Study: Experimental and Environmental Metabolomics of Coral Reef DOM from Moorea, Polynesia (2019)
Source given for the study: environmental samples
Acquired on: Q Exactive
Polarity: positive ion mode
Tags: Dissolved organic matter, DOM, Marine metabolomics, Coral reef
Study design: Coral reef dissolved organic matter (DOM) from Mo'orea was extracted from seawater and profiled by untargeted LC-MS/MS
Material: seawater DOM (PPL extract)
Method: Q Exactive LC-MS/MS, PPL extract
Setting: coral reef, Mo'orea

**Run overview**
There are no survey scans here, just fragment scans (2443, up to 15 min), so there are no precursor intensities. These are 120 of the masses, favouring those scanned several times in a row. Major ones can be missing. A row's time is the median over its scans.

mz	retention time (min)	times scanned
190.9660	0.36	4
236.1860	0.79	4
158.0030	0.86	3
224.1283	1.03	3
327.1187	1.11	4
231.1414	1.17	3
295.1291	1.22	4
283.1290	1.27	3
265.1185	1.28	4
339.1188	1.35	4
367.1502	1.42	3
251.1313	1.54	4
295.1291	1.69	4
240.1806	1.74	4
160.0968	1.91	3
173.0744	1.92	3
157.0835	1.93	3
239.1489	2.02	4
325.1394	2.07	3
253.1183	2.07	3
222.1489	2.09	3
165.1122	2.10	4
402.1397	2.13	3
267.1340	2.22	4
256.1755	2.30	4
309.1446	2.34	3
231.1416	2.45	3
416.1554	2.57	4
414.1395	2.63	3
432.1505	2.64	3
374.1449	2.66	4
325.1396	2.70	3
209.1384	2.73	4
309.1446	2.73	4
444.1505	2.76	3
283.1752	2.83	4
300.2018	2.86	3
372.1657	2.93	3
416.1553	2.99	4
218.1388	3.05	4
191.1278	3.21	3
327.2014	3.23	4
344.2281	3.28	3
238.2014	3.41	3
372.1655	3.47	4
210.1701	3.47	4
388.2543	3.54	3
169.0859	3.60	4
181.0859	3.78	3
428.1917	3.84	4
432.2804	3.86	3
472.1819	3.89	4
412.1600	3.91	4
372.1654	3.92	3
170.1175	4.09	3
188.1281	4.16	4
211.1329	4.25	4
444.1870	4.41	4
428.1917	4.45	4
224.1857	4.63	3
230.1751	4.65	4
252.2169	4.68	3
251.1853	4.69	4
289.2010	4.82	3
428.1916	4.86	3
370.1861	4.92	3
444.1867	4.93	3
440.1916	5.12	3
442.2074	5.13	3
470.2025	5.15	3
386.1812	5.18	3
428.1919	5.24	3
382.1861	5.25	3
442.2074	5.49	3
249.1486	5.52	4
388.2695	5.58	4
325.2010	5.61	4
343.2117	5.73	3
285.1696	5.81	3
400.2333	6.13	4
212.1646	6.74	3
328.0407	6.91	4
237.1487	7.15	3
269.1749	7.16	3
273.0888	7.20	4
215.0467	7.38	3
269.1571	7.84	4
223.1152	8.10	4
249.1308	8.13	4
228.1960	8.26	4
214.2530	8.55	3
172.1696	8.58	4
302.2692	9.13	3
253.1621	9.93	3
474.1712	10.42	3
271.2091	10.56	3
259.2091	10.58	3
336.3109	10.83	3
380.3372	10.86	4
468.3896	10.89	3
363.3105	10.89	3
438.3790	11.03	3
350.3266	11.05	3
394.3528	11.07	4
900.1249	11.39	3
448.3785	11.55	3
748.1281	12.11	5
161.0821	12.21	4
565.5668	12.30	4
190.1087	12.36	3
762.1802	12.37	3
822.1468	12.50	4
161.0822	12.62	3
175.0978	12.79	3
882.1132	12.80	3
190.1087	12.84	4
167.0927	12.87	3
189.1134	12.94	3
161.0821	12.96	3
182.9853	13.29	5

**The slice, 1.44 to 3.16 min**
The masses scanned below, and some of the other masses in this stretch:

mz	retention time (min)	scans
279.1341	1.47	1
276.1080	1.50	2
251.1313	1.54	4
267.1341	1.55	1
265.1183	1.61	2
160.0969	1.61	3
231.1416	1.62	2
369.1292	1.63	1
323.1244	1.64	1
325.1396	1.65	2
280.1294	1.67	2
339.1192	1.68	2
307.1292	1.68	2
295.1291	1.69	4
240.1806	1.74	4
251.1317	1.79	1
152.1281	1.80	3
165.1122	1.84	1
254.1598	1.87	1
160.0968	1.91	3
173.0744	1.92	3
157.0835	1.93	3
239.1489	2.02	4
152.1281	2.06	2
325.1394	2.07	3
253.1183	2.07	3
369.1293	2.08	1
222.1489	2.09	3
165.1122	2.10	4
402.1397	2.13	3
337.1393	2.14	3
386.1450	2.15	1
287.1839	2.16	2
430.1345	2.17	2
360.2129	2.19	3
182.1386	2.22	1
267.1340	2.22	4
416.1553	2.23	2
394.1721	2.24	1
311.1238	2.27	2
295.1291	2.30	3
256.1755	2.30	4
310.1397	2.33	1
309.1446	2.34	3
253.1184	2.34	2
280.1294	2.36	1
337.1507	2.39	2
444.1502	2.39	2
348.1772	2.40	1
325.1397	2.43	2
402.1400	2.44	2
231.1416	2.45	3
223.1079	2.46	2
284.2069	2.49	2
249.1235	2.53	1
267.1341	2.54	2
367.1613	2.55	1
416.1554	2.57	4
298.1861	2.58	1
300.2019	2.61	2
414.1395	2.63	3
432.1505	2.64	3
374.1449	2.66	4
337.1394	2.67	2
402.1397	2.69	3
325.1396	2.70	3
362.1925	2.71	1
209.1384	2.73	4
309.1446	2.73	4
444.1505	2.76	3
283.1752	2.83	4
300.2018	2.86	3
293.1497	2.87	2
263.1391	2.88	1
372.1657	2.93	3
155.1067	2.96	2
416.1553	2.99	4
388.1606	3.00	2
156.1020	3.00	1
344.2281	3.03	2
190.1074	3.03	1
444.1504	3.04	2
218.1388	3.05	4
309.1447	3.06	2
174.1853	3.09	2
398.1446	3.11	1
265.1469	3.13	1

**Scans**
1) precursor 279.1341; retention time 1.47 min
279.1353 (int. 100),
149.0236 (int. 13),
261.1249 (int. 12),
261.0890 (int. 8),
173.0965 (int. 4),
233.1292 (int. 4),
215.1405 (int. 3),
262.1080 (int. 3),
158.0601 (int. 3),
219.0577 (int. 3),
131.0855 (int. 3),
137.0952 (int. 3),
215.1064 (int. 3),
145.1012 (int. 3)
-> Best ion formula, uncertain: C14H19N2O4+. (p = 0.57).
Peaks:
131.0855 C10H11+
137.0952 C9H13O+
145.1012 C11H13+
149.0236 C8H5O3+
158.0601 C10H8NO+
173.0965 C12H13O+
233.1292 C13H17N2O2+ loss of CH2O2
262.1080 C14H16NO4+ loss of NH3
279.1353 C14H19N2O4+ (precursor)

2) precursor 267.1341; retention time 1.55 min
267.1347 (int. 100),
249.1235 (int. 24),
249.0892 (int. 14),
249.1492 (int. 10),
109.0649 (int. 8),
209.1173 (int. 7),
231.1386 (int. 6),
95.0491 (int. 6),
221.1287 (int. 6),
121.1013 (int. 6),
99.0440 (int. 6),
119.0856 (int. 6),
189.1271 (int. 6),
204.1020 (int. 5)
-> Best ion formula, uncertain: C13H19N2O4+. (p = 0.88).
Peaks:
95.0491 C6H7O+
99.0440 C5H7O2+
109.0649 C7H9O+
119.0856 C9H11+
121.1013 C9H13+
204.1020 C12H14NO2+ loss of CH5NO2
209.1173 C12H17O3+ loss of CH2N2O
221.1287 C12H17N2O2+ loss of CH2O2
249.1235 C13H17N2O3+ loss of H2O
267.1347 C13H19N2O4+ (precursor)

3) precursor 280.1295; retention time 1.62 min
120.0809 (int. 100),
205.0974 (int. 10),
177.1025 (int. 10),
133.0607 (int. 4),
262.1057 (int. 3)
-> [M+H]+ of C13H17N3O4; probably Phe-Gly-Gly, NC(Cc1ccccc1)C(=O)NCC(=O)NCC(=O)O or a near isomer. (p = 0.74).
Peaks:
120.0809 C8H10N+
177.1025 C10H13N2O+
205.0974 C11H13N2O2+ loss of C2H5NO2

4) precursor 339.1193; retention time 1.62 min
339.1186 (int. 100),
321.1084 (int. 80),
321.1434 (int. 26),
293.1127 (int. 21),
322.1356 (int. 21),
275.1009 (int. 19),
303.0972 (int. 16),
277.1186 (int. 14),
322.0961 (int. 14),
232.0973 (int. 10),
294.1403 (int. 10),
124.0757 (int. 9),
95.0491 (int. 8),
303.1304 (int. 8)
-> Ion C15H19N2O7+, likely [M+H]+ of C15H18N2O7; structure open. (p = 0.84).
Peaks:
95.0491 C6H7O+
124.0757 C7H10NO+
232.0973 C13H14NO3+
275.1009 C11H17NO7+•
277.1186 C14H17N2O4+ loss of CH2O3
293.1127 C14H17N2O5+ loss of CH2O2
303.0972 C15H15N2O5+ loss of 2 H2O
321.1084 C15H17N2O6+ loss of H2O
339.1186 C15H19N2O7+ (precursor)

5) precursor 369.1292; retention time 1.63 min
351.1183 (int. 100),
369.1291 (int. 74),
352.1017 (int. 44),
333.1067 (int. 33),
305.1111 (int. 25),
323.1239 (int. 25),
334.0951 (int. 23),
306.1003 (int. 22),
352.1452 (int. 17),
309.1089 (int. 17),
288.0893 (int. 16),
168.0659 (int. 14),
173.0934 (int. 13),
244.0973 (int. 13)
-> Best ion formula, uncertain: C16H21N2O8+. This scan alone may not settle the call. (p = 0.80).
Peaks:
168.0659 C8H10NO3+
244.0973 C14H14NO3+
305.1111 C12H19NO8+•
309.1089 C14H17N2O6+ loss of C2H4O2
323.1239 C15H19N2O6+ loss of CH2O2
351.1183 C16H19N2O7+ loss of H2O
352.1017 C16H18NO8+ loss of NH3
369.1291 C16H21N2O8+ (precursor)

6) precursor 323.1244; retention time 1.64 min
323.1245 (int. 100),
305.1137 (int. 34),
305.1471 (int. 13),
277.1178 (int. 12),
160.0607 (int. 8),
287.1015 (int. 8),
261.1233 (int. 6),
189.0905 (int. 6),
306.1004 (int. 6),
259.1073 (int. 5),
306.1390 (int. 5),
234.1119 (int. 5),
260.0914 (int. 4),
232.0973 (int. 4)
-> Best ion formula, uncertain: C15H19N2O6+. (p = 0.59).
Chance of each structure for C15H18N2O6 [M+H]+:
COc1ccc(CCN2C(=O)NC(CC(=O)O)C2=O)cc1OC (0.13)
none of these (0.87)
Peaks:
160.0607 C6H10NO4+
189.0905 C12H13O2+
232.0973 C13H14NO3+ loss of C2H5NO3
234.1119 C13H16NO3+ loss of C2H3NO3
259.1073 C14H15N2O3+ loss of CH2O2 + H2O
260.0914 C14H14NO4+ loss of CH5NO2
261.1233 C14H17N2O3+ loss of CH2O3
277.1178 C14H17N2O4+ loss of CH2O2
305.1137 C15H17N2O5+ loss of H2O
323.1245 C15H19N2O6+ (precursor)

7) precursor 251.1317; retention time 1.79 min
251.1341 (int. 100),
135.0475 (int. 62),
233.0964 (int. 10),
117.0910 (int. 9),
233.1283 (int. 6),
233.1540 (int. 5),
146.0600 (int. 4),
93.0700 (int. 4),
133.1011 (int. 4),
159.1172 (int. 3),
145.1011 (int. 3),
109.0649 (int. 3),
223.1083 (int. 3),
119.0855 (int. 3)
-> By mass alone: 159.1172 C12H15+, 145.1011 C11H13+, 133.1011 C10H13+, 117.0910 C6H13O2+, 93.0700 C7H9+. No formula scored well. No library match.

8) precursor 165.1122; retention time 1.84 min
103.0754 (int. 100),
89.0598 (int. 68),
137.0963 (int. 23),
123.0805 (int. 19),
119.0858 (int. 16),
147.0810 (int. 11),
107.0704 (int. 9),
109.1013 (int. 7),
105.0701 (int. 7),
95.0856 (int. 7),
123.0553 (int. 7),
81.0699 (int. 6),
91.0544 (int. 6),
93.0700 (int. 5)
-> By mass alone: 107.0704 C4H11O3+, 103.0754 C5H11O2+, 89.0598 C4H9O2+. Tentative formulas, best first: C7H17O4+ 0.46. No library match.

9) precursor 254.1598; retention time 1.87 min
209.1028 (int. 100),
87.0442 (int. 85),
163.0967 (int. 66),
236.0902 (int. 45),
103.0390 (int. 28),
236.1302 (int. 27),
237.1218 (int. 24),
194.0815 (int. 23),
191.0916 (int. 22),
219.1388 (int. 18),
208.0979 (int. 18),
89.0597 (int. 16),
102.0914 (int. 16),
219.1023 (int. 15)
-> Ion C10H24NO6+, likely [M+NH4]+ of C10H20O6; structure open. (p = 0.74).
Peaks:
87.0442 C4H7O2+
89.0597 C4H9O2+
103.0390 C4H7O3+
163.0967 C7H15O4+ loss of C3H9NO2
191.0916 C8H15O5+
209.1028 C8H17O6+ loss of C2H7N

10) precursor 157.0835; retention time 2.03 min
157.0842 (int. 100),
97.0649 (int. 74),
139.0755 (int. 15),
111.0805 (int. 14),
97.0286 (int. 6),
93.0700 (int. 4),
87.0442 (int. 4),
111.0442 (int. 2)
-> Ion C6H14NaO3+, likely [M+Na]+ of C6H14O3; structure open. This ion alone may not settle the call. (p = 0.90).
Peaks:
87.0442 C4H7O2+
97.0649 C6H9O+
157.0842 C6H14NaO3+ (precursor)

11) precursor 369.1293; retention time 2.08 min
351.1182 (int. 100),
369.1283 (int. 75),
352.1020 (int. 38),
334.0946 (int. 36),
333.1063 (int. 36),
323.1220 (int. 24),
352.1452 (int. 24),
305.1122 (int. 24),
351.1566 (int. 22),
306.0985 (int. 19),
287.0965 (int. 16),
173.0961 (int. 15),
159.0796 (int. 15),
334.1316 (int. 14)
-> Composition C16H21N2O8+; not identified further. This scan alone may not settle the call.

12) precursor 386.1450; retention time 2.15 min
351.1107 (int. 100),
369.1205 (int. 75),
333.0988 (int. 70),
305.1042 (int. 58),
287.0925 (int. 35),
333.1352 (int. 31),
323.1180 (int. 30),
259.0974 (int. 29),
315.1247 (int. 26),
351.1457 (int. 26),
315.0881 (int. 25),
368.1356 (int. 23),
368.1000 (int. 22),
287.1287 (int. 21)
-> Composition C17H24NO9+; not identified further. This scan alone may not settle the call.

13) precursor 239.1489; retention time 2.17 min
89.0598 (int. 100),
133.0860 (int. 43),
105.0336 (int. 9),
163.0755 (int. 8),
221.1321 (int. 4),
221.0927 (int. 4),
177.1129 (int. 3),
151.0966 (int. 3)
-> Likely pentaethylene glycol, OCCOCCOCCOCCOCCO (C10H22O6, [M+H]+). (p = 0.82).
Chance of each structure for C10H22O6 [M+H]+:
pentaethylene glycol, OCCOCCOCCOCCOCCO (0.82)
none of these (0.18)
Peaks:
89.0598 C4H9O2+ (*CCOCCO)
105.0336 C7H5O+
133.0860 C6H13O3+ (*CCOCCOCCO)

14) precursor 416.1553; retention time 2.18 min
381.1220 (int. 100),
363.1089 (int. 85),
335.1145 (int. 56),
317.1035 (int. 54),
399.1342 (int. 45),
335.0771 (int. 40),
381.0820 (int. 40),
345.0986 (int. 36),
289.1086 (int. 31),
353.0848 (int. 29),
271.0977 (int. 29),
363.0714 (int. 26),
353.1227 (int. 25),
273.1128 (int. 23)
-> Ion C18H26NO10+, likely [M+NH4]+ of C18H22O10; structure open.

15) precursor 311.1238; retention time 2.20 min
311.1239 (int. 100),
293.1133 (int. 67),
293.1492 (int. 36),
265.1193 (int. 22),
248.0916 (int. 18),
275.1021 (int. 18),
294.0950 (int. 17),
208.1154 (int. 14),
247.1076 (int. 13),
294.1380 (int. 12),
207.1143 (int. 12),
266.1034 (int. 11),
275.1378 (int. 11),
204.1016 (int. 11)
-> Tentatively NC(=O)CCC(NC(Cc1ccc(O)cc1)C(=O)O)C(=O)O or a related isomer (C14H18N2O6, [M+H]+). (p = 0.53).
Chance of each structure for C14H18N2O6 [M+H]+:
NC(=O)CCC(NC(Cc1ccc(O)cc1)C(=O)O)C(=O)O (0.17)
none of these (0.83)
Peaks:
204.1016 C12H14NO2+
247.1076 C13H15N2O3+ loss of CH2O2 + H2O
248.0916 C13H14NO4+ loss of CH5NO2
265.1193 C13H17N2O4+ loss of CH2O2
266.1034 C13H16NO5+ loss of CH3NO
275.1021 C14H15N2O4+ loss of 2 H2O
293.1133 C14H17N2O5+ loss of H2O
311.1239 C14H19N2O6+ (precursor)

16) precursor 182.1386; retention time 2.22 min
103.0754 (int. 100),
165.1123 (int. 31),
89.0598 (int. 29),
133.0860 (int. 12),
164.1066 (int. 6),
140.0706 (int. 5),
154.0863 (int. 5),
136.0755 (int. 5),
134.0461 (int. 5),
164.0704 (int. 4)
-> Likely Triethylene glycol monomethyl ether, COCCOCCOCCO (C7H16O4, [M+NH4]+). (p = 0.80).
Chance of each structure for C7H16O4 [M+NH4]+:
Triethylene glycol monomethyl ether, COCCOCCOCCO (0.80)
none of these (0.20)
Peaks:
89.0598 C4H9O2+
103.0754 C5H11O2+ (*CCOCCOC)
133.0860 C6H13O3+
165.1123 C7H17O4+ loss of NH3

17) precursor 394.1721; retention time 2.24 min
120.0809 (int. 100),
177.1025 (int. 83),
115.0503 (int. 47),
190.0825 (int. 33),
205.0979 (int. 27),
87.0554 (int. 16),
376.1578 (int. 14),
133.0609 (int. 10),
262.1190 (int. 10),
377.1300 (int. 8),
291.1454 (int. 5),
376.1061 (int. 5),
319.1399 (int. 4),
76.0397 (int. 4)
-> Tentatively NCC(=O)NC(Cc1ccccc1)C(=O)NCC(=O)NCC(=O)NCC(=O)O or a related isomer (C17H23N5O6, [M+H]+). (p = 0.52).
Chance of each structure for C17H23N5O6 [M+H]+:
NCC(=O)NC(Cc1ccccc1)C(=O)NCC(=O)NCC(=O)NCC(=O)O (0.34)
none of these (0.66)
Peaks:
76.0397 C2H6NO2+
87.0554 C3H7N2O+
115.0503 C4H7N2O2+
120.0809 C8H10N+
133.0609 C4H9N2O3+
177.1025 C10H13N2O+
190.0825 C6H12N3O4+
205.0979 C11H13N2O2+
262.1190 C13H16N3O3+
291.1454 C14H19N4O3+
319.1399 C15H19N4O4+ loss of C2H5NO2

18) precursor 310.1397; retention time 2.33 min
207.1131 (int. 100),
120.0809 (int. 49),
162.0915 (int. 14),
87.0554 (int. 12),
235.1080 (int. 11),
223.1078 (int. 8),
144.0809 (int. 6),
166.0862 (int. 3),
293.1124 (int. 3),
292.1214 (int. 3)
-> [M+H]+ of C14H19N3O5; probably Ser-Phe-Gly, NC(CO)C(=O)NC(Cc1ccccc1)C(=O)NCC(=O)O or a near isomer. (p = 0.75). Likely class: Polypeptides.
Peaks:
87.0554 C3H7N2O+
120.0809 C8H10N+
144.0809 C10H10N+
162.0915 C10H12NO+
207.1131 C11H15N2O2+
223.1078 C11H15N2O3+ loss of C3H5NO2
235.1080 C12H15N2O3+ loss of C2H5NO2

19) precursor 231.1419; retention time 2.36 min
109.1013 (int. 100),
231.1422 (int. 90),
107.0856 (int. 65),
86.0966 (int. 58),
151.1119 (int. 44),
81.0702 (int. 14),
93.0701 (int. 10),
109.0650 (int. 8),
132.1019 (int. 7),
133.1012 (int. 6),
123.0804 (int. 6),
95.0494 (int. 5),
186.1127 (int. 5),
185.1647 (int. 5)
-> By mass alone: 132.1019 C6H14NO2+, 109.1013 C8H13+, 81.0702 C6H9+. No formula scored well. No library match.

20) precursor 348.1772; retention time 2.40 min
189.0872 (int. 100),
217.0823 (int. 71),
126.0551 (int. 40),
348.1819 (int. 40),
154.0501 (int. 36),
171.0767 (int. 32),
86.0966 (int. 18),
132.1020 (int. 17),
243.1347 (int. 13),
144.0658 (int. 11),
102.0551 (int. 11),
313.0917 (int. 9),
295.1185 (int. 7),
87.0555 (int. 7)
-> Ion C14H26N3O7+, likely [M+H]+ of C14H25N3O7; structure open. (p = 0.99).
Peaks:
86.0966 C5H12N+
87.0555 C3H7N2O+
102.0551 C4H8NO2+
126.0551 C6H8NO2+
132.1020 C6H14NO2+
144.0658 C6H10NO3+
154.0501 C7H8NO3+
171.0767 C7H11N2O3+
189.0872 C7H13N2O4+
217.0823 C8H13N2O5+
243.1347 C11H19N2O4+

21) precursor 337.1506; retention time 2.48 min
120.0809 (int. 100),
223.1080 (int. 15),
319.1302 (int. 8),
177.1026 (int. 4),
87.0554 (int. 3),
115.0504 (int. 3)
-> Ion C15H21N4O5+, likely [M+H]+ of C15H20N4O5; structure open. (p = 0.99).
Chance of each structure for C15H20N4O5 [M+H]+:
NCC(=O)NCC(=O)NCC(=O)NC(Cc1ccccc1)C(=O)O (in silico) (0.22)
none of these (0.78)
Peaks:
120.0809 C8H10N+
177.1026 C10H13N2O+
223.1080 C11H15N2O3+

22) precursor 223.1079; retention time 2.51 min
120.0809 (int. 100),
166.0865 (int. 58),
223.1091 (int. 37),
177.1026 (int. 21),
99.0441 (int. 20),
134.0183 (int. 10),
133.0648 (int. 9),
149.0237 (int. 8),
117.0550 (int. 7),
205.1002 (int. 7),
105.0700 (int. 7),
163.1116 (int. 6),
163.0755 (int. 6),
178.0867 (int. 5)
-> Composition C11H15N2O3+; not identified further. (p = 1.00).
Peaks:
99.0441 C5H7O2+
105.0700 C8H9+
117.0550 C5H9O3+
120.0809 C8H10N+
133.0648 C9H9O+ loss of C2H6N2O2
149.0237 C8H5O3+ loss of C3H10N2
163.0755 C10H11O2+ loss of CH4N2O
166.0865 C9H12NO2+ loss of C2H3NO
177.1026 C10H13N2O+ loss of CH2O2
178.0867 C10H12NO2+ loss of CH3NO
223.1091 C11H15N2O3+ (precursor)

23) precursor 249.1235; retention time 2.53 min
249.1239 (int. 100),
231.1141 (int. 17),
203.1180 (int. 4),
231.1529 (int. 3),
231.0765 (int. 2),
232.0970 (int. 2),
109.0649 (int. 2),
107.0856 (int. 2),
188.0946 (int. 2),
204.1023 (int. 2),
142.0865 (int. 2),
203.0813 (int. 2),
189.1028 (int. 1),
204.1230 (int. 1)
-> Best ion formula, uncertain: C13H17N2O3+. This scan alone may not settle the call.

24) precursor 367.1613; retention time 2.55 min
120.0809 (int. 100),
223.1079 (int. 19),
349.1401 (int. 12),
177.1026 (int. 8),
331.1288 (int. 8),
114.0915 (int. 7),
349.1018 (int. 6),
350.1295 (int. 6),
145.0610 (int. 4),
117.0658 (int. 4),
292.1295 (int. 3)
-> Ion C16H23N4O6+, likely [M+H]+ of C16H22N4O6; structure open. (p = 0.98).
Chance of each structure for C16H22N4O6 [M+H]+:
NCC(=O)NC(CO)C(=O)NC(Cc1ccccc1)C(=O)NCC(=O)O (in silico) (0.08)
NC(CO)C(=O)NCC(=O)NC(Cc1ccccc1)C(=O)NCC(=O)O (in silico) (0.03)
none of these (0.89)
Peaks:
114.0915 C6H12NO+
120.0809 C8H10N+
177.1026 C10H13N2O+
223.1079 C11H15N2O3+

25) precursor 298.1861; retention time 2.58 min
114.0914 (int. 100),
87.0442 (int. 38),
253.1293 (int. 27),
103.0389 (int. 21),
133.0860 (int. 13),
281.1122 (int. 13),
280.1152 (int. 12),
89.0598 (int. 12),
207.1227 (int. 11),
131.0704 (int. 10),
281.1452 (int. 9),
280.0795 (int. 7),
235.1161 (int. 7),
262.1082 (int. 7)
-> Composition C12H28NO7+; not identified further. (p = 0.97).
Peaks:
87.0442 C4H7O2+
89.0598 C4H9O2+
103.0389 C4H7O3+
131.0704 C6H11O3+
133.0860 C6H13O3+
207.1227 C9H19O5+ loss of C3H9NO2
253.1293 C10H21O7+ loss of C2H7N

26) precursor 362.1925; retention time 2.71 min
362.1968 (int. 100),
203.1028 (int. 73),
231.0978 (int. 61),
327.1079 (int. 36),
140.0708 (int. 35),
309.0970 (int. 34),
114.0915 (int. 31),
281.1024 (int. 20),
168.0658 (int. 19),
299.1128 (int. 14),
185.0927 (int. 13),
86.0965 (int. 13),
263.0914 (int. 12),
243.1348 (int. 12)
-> By mass alone: 168.0658 C8H10NO3+, 140.0708 C7H10NO2+, 114.0915 C6H12NO+, 86.0965 C5H12N+. No formula scored well. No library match.

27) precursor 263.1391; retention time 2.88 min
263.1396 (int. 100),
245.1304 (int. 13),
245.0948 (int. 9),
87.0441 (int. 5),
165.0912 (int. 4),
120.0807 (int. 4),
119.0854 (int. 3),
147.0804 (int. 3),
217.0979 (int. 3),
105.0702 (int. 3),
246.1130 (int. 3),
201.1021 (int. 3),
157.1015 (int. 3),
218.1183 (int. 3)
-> Best ion formula, uncertain: C14H19N2O3+. (p = 0.85).
Chance of each structure for C14H18N2O3 [M+H]+:
Reposal, CCC1(C2=CC3CCC(C2)C3)C(=O)NC(=O)NC1=O (0.31)
5-[(5S,7R)-3-hydroxy-1-adamantyl]-1H-pyrimidine-2,4-dione, O=c1[nH]cc(C23CC4CC(CC(O)(C4)C2)C3)c(=O)[nH]1 (0.06)
Methohexital, C=CCC1(C(C)C#CCC)C(=O)NC(=O)N(C)C1=O (0.05)
4-(2-adamantyl)-5-oxo-1,2-dihydropyrazole-3-carboxylic acid, O=C(O)c1[nH][nH]c(=O)c1C1C2CC3CC(C2)CC1C3 (0.04)
none of these (0.54)
Peaks:
87.0441 C4H7O2+
105.0702 C8H9+
119.0854 C9H11+
120.0807 C8H10N+
147.0804 C10H11O+
157.1015 C12H13+
165.0912 C10H13O2+ loss of C4H6N2O
201.1021 C12H13N2O+ loss of C2H6O2
217.0979 C12H13N2O2+ loss of C2H6O
218.1183 C13H16NO2+ loss of CH3NO
246.1130 C14H16NO3+ loss of NH3
263.1396 C14H19N2O3+ (precursor)

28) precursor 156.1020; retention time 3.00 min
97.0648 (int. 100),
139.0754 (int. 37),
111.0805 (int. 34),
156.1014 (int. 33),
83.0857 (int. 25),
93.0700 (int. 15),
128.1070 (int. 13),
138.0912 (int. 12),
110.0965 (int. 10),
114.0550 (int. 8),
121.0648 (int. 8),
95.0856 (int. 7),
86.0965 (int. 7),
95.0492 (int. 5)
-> Composition C8H14NO2+; not identified further. (p = 1.00).
Peaks:
83.0857 C6H11+ loss of C2H3NO2
86.0965 C5H12N+ loss of C3H2O2
93.0700 C7H9+ loss of CH5NO2
95.0492 C6H7O+ loss of C2H7NO
95.0856 C7H11+ loss of CH3NO2
97.0648 C6H9O+ loss of C2H5NO
110.0965 C7H12N+ loss of CH2O2
111.0805 C7H11O+ loss of CH3NO
114.0550 C5H8NO2+ loss of C3H6
121.0648 C8H9O+ loss of H2O + NH3
128.1070 C7H14NO+ loss of CO
138.0912 C8H12NO+ loss of H2O
139.0754 C8H11O2+ loss of NH3
156.1014 C8H14NO2+ (precursor)

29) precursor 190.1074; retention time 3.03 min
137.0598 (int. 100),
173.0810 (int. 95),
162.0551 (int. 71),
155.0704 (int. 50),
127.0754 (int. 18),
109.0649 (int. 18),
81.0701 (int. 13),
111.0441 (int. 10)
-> Ion C8H16NO4+, likely [M+NH4]+ of C8H12O4; structure open. (p = 0.98).
Peaks:
81.0701 C6H9+
109.0649 C7H9O+
111.0441 C6H7O2+
127.0754 C7H11O2+ loss of CH5NO2
137.0598 C8H9O2+ loss of 2 H2O + NH3
155.0704 C8H11O3+ loss of H2O + NH3
173.0810 C8H13O4+ loss of NH3

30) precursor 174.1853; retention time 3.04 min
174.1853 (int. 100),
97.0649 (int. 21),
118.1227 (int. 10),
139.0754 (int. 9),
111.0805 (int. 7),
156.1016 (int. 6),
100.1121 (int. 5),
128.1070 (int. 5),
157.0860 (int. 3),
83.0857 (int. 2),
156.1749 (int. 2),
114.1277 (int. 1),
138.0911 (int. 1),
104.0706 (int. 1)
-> Composition C10H24NO+; not identified further.

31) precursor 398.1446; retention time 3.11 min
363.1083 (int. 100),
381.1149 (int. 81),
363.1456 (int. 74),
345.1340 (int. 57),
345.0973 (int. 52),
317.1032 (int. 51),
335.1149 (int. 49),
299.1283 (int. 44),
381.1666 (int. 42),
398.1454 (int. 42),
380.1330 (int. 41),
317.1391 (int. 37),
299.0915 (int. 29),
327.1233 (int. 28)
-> Composition C18H24NO9+; not identified further. (p = 0.95).
Peaks:
299.0915 C17H15O5+
317.1032 C17H17O6+
345.0973 C18H17O7+ loss of 2 H2O + NH3
363.1083 C18H19O8+ loss of H2O + NH3
380.1330 C18H22NO8+ loss of H2O
398.1454 C18H24NO9+ (precursor)

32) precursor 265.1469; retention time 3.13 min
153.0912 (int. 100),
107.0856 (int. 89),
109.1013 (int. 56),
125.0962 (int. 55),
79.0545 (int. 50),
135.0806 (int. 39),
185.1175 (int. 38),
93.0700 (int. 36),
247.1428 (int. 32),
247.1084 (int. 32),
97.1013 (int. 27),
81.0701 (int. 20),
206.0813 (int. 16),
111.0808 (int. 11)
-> Tentative formulas, best first: C12H25O4S+ 0.88. The first would be C12H24O4S as [M+H]+. If C12H25O4S+: assigned ions: 185.1175 C10H17O3+, 153.0912 C9H13O2+, 135.0806 C9H11O+, 125.0962 C8H13O+, 111.0808 C7H11O+, 109.1013 C8H13+, 107.0856 C8H11+, 97.1013 C7H13+, 93.0700 C7H9+, 81.0701 C6H9+, 79.0545 C6H7+. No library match.

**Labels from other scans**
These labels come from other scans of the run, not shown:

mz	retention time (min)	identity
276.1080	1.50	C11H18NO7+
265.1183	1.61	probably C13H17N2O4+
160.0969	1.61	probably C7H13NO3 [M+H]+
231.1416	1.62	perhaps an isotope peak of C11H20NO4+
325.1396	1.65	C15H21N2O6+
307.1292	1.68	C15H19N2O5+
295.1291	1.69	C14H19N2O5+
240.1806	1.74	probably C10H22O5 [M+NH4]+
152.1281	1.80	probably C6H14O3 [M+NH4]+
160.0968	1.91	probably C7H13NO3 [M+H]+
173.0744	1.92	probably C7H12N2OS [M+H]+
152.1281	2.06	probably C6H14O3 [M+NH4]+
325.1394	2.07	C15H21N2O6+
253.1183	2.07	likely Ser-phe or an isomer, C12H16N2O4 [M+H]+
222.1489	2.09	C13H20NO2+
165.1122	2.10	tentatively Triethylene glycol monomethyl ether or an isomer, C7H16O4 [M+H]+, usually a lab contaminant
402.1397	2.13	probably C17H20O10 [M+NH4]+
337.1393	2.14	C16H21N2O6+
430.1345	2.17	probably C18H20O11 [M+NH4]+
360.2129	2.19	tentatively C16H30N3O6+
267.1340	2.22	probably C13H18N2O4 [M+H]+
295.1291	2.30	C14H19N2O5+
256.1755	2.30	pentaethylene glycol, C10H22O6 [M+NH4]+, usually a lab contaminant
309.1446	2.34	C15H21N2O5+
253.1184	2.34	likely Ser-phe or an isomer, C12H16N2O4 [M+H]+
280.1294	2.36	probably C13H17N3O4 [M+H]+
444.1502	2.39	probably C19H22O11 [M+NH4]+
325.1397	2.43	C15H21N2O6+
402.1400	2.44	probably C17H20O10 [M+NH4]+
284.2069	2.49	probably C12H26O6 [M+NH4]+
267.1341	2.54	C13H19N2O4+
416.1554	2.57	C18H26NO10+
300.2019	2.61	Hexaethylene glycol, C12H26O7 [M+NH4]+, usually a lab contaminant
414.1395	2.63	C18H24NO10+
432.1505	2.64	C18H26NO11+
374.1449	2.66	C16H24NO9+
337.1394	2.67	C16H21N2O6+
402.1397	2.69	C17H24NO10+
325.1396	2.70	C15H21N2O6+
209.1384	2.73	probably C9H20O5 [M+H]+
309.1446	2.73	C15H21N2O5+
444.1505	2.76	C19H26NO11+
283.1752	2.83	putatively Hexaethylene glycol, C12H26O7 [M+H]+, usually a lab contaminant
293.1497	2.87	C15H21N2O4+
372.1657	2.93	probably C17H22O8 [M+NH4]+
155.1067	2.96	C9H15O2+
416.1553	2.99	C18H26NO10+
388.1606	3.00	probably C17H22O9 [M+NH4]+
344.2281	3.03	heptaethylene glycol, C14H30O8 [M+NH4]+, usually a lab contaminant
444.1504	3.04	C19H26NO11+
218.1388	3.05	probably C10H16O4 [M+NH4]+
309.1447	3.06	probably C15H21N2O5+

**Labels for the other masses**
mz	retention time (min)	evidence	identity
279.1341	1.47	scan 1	tentatively C14H19N2O4+
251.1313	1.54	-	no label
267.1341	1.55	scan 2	tentatively C13H19N2O4+
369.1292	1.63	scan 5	tentatively C16H21N2O8+
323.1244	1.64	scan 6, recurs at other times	tentatively C15H19N2O6+ (perhaps background, or a peak's tail)
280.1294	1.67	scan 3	likely Phe-Gly-Gly or an isomer, C13H17N3O4 [M+H]+
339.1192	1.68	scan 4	probably C15H18N2O7 [M+H]+
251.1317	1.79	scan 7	no label
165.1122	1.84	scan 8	no label
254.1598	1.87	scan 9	probably C10H20O6 [M+NH4]+
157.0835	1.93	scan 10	probably C6H14O3 [M+Na]+
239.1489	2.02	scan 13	likely pentaethylene glycol, C10H22O6 [M+H]+, usually a lab contaminant
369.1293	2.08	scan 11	probably C16H21N2O8+
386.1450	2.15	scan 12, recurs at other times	probably C17H24NO9+ (perhaps background, or a peak's tail)
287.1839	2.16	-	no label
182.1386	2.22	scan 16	likely Triethylene glycol monomethyl ether, C7H16O4 [M+NH4]+, usually a lab contaminant
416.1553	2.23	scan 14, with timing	probably C18H22O10 [M+NH4]+, though it may just be [M+Na]+ of the molecule that gives 394.1721 (C17H23N5O6)
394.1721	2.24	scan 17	tentatively NCC(=O)NC(Cc1ccccc1)C(=O)NCC(=O)NCC(=O)NCC(=O)O or an isomer, C17H23N5O6 [M+H]+
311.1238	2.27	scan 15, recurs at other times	tentatively NC(=O)CCC(NC(Cc1ccc(O)cc1)C(=O)O)C(=O)O or an isomer, C14H18N2O6 [M+H]+ (perhaps background, or a peak's tail)
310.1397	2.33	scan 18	likely Ser-Phe-Gly or an isomer, C14H19N3O5 [M+H]+
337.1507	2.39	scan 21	probably C15H20N4O5 [M+H]+
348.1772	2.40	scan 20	probably C14H25N3O7 [M+H]+
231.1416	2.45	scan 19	no label
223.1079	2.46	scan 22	C11H15N2O3+
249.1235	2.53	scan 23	tentatively C13H17N2O3+
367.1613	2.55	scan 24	probably C16H22N4O6 [M+H]+
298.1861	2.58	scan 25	C12H28NO7+
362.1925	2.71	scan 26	no label
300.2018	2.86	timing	probably [M+NH4]+ of the molecule that gives 283.1752 (putatively Hexaethylene glycol), usually a lab contaminant
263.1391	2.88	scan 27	tentatively C14H19N2O3+
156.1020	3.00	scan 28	C8H14NO2+
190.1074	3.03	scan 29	probably C8H12O4 [M+NH4]+
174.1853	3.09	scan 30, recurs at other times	probably C10H24NO+ (perhaps background, or a peak's tail)
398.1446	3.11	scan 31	C18H24NO9+
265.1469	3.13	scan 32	no label

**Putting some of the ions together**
- At 2.83 min, 2 masses probably come from one molecule, putatively Hexaethylene glycol (C12H26O7), usually a lab contaminant: 283.1752 [M+H]+ and 300.2018 [M+NH4]+.